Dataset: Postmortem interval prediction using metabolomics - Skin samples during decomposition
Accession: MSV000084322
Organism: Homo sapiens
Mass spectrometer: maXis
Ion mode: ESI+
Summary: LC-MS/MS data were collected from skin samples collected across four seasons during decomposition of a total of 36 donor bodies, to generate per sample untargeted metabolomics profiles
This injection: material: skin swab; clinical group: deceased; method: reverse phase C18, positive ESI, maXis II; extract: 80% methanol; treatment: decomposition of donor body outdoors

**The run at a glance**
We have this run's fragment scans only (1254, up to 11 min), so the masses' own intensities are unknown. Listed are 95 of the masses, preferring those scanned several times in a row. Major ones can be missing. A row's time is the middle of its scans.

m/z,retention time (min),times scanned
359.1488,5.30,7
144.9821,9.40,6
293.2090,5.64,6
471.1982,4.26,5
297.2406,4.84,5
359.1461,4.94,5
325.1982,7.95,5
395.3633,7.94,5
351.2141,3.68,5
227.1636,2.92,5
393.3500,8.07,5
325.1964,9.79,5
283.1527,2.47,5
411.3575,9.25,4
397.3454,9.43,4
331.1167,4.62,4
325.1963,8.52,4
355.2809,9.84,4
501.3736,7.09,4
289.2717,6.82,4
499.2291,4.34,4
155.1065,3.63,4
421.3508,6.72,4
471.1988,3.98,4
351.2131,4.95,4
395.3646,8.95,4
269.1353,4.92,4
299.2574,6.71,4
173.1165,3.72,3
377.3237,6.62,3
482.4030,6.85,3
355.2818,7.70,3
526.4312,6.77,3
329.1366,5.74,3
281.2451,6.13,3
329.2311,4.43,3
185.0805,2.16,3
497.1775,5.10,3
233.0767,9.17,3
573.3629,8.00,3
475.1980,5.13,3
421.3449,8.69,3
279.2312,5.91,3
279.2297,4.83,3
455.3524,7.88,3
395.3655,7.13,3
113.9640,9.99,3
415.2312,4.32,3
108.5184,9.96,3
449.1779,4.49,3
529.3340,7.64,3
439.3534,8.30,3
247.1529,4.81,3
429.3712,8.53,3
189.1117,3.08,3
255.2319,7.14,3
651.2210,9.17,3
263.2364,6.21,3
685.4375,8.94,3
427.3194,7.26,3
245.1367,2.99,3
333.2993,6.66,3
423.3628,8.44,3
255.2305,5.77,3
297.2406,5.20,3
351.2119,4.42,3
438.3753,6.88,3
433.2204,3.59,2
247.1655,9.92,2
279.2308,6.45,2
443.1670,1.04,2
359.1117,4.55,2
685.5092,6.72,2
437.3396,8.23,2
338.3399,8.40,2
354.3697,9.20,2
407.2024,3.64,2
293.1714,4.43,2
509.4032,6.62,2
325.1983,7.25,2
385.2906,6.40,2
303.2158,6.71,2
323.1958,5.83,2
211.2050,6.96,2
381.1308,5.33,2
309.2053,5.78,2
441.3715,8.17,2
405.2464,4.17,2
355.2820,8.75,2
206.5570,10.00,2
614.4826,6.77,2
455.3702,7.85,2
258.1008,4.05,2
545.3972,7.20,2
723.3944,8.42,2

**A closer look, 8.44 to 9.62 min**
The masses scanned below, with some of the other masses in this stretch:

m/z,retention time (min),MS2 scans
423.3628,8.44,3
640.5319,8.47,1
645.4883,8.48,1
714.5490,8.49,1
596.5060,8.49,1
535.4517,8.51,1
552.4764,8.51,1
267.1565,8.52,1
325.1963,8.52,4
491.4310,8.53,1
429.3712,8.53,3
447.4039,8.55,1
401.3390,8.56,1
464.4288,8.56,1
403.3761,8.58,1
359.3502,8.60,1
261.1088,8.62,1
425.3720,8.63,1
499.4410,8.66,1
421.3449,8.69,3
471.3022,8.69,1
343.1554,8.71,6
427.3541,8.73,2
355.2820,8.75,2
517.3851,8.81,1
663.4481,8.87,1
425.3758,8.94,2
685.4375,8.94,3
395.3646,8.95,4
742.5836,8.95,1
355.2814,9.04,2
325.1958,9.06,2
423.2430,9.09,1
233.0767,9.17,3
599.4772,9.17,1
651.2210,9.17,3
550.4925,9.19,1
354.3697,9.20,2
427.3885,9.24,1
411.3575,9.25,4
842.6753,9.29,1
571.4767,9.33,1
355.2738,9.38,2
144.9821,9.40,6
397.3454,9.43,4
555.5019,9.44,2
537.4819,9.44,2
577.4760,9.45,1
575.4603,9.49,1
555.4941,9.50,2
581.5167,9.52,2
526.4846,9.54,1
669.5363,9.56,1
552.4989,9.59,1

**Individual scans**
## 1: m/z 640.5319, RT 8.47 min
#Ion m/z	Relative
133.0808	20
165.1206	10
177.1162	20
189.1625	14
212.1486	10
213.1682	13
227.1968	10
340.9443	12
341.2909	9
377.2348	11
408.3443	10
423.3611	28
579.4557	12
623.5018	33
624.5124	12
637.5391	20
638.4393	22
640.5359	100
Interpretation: Tentative composition C34H74NO9+. A better scan would help confirm this.

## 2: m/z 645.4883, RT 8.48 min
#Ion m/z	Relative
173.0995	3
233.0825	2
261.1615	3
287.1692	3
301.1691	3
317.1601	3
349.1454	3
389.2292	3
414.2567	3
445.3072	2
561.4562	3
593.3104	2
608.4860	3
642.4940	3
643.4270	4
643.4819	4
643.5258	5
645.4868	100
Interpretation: Tentative composition C34H70NaO9+. This ion alone may not settle the call.

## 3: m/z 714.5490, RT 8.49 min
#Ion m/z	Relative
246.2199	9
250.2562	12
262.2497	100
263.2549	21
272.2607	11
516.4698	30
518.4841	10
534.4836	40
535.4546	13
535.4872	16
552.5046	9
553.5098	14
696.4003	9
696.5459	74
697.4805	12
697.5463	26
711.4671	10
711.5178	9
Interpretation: Tentative composition C40H76NO9+. (p = 0.85). Class: Sphingolipids.
Assigned peaks:
- 696.5459: C40H74NO8+
- 552.5046: C34H66NO4+
- 534.4836: C34H64NO3+
- 272.2607: C16H34NO2+
- 246.2199: C17H28N+

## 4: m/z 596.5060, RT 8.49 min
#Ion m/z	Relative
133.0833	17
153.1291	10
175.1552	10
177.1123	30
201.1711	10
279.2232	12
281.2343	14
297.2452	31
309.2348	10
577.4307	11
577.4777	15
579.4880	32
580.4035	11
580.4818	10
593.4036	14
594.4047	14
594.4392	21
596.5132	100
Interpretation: Small ions: 153.1291 C10H17O+.

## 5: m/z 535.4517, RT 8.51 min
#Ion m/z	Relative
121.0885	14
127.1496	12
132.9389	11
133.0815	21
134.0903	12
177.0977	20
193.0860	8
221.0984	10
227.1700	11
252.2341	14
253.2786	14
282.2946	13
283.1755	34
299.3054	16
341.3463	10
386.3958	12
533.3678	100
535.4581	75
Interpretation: Tentative composition C30H63O7+. A better scan would help confirm this.

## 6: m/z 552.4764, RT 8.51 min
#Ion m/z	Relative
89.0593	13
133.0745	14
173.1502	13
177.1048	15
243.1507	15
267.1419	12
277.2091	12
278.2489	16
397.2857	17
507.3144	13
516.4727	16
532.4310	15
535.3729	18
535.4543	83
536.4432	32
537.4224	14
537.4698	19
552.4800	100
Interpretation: Neutral losses: NH3 to 535.4543. Small ions: 89.0593 C4H9O2+. Possible markers: 89.0593 (polyethylene glycol unit).

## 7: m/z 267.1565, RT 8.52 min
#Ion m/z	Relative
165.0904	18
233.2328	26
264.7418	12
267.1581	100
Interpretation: Tentative composition C15H23O4+. A better scan would help confirm this.

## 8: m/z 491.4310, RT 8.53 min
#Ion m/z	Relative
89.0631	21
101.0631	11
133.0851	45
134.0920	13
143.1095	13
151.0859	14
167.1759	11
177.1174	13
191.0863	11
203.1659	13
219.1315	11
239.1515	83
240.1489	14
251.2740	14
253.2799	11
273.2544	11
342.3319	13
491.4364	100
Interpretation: Tentative composition C28H59O6+.

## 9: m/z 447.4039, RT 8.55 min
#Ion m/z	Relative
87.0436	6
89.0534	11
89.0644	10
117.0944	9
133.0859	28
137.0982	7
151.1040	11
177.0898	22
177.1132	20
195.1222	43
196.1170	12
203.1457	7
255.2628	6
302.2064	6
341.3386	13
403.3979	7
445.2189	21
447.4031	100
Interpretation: Ion C26H55O5+, likely [M+H]+ of C26H54O5; structure open.

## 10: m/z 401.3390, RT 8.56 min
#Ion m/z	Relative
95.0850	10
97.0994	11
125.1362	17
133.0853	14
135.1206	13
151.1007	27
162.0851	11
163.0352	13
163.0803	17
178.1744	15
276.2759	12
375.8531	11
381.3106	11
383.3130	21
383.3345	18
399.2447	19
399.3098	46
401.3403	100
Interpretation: Tentative composition C27H45O2+. A better scan would help confirm this. Much of the strong signal is not assigned to this ion.

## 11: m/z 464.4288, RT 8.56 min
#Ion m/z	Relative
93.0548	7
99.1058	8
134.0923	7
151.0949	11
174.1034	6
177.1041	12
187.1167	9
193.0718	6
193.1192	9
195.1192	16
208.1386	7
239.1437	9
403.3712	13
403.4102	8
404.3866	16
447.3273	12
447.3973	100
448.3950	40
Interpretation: Elutes with scan 9, and together they fit one molecule, C26H54O5, as [M+H]+ there and [M+NH4]+ here. The ion is then C26H58NO5+.

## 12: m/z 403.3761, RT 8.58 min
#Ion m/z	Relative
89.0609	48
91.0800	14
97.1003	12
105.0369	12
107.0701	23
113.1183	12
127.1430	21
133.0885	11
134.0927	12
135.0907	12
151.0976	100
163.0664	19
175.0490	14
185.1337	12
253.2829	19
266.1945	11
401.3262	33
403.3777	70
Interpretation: Ion C24H51O4+, likely [M+H]+ of C24H50O4; structure open.

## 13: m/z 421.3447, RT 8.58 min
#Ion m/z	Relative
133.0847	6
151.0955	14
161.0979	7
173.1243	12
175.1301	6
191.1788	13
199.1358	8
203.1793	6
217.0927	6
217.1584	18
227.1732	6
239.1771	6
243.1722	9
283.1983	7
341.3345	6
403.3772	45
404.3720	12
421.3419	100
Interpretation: Tentative composition C30H45O+. A better scan would help confirm this.

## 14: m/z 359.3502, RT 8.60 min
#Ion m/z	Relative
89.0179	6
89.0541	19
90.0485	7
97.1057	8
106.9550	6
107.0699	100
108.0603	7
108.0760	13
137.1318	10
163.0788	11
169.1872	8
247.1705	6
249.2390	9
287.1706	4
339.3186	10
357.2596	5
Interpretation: Ion C22H47O3+, likely [M+H]+ of C22H46O3; structure open. A better scan would help confirm this. (p = 0.76).
Assigned peaks:
- 137.1318: C10H17+
- 107.0699: C4H11O3+
Structure candidates for C22H46O3 [M+H]+, most likely first:
- 2-(2-octadecoxyethoxy)ethanol, CCCCCCCCCCCCCCCCCCOCCOCCO (0.32)
- not listed (0.68)

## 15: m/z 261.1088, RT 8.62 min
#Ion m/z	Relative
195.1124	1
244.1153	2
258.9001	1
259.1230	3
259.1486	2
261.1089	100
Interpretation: Tentative composition C13H18NaO4+. This ion alone may not settle the call.

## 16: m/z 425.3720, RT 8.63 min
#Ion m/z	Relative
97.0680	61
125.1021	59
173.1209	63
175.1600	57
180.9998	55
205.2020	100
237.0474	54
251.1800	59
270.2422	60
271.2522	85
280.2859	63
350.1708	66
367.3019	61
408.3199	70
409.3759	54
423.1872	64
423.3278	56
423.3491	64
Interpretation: Tentative composition C30H49O+. A better scan would help confirm this. Much of the strong signal is not assigned to this ion.

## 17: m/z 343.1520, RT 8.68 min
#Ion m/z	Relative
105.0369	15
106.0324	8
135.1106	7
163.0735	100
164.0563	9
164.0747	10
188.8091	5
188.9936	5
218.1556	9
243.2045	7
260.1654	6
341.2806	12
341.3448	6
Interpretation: The ion is C20H23O5+. A better scan would help confirm this. Much of the strong signal is not assigned to this ion.

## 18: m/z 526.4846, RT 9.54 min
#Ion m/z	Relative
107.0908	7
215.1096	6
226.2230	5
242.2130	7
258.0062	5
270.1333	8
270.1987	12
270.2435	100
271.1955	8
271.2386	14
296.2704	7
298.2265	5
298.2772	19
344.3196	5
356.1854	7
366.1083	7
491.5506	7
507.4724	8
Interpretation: Formula candidates: C32H64NO4+ 0.28.

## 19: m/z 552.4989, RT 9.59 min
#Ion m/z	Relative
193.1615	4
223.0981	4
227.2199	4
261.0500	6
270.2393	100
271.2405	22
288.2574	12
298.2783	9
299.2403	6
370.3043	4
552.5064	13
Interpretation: The ion is C34H66NO4+. A better scan would help confirm this. Much of the strong signal is not assigned to this ion.

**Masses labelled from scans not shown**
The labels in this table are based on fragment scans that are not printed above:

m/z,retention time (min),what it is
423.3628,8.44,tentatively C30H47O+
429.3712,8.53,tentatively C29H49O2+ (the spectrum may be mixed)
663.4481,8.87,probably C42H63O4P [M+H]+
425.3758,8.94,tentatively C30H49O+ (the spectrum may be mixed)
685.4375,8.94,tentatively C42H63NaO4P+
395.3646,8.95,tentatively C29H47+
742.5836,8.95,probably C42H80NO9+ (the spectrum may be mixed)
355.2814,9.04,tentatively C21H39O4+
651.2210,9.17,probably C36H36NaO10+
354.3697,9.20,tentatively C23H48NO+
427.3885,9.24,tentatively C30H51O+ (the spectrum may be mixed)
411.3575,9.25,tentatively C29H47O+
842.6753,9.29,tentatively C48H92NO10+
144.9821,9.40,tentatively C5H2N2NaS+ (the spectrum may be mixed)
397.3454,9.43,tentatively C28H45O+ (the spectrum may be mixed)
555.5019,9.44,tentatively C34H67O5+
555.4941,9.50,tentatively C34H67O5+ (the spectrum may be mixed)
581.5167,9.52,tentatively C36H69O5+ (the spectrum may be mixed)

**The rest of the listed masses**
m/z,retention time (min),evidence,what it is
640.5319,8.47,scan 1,tentatively C34H74NO9+
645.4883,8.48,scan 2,tentatively C34H70NaO9+
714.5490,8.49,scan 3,tentatively C40H76NO9+
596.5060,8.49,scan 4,not assigned
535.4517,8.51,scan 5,tentatively C30H63O7+
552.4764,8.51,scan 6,not assigned
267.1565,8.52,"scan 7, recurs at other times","tentatively C15H23O4+ (perhaps background, or a peak's tail)"
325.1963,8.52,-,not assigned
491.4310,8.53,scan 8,tentatively C28H59O6+
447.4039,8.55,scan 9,probably C26H54O5 [M+H]+
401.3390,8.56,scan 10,tentatively C27H45O2+ (the spectrum may be mixed)
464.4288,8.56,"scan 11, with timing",probably [M+NH4]+ of the molecule that gives 447.4039 (C26H54O5)
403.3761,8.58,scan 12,probably C24H50O4 [M+H]+
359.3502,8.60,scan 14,probably C22H46O3 [M+H]+
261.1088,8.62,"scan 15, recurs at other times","tentatively C13H18NaO4+ (perhaps background, or a peak's tail)"
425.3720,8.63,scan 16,tentatively C30H49O+ (the spectrum may be mixed)
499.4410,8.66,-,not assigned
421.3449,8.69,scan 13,tentatively C30H45O+
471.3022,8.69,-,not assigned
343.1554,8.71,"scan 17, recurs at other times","probably C20H23O5+ (the spectrum may be mixed) (perhaps background, or a peak's tail)"
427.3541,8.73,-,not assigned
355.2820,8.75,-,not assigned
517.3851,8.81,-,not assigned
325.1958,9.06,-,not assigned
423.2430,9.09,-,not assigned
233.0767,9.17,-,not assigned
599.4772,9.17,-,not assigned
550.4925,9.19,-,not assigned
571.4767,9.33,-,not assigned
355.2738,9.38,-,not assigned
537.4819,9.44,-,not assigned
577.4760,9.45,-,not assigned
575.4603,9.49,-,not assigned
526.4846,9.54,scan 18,not assigned
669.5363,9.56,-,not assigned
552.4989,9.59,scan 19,probably C34H66NO4+ (the spectrum may be mixed)

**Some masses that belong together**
- At 8.55 min, 2 masses probably come from one molecule, C26H54O5: 447.4039 [M+H]+ and 464.4288 [M+NH4]+.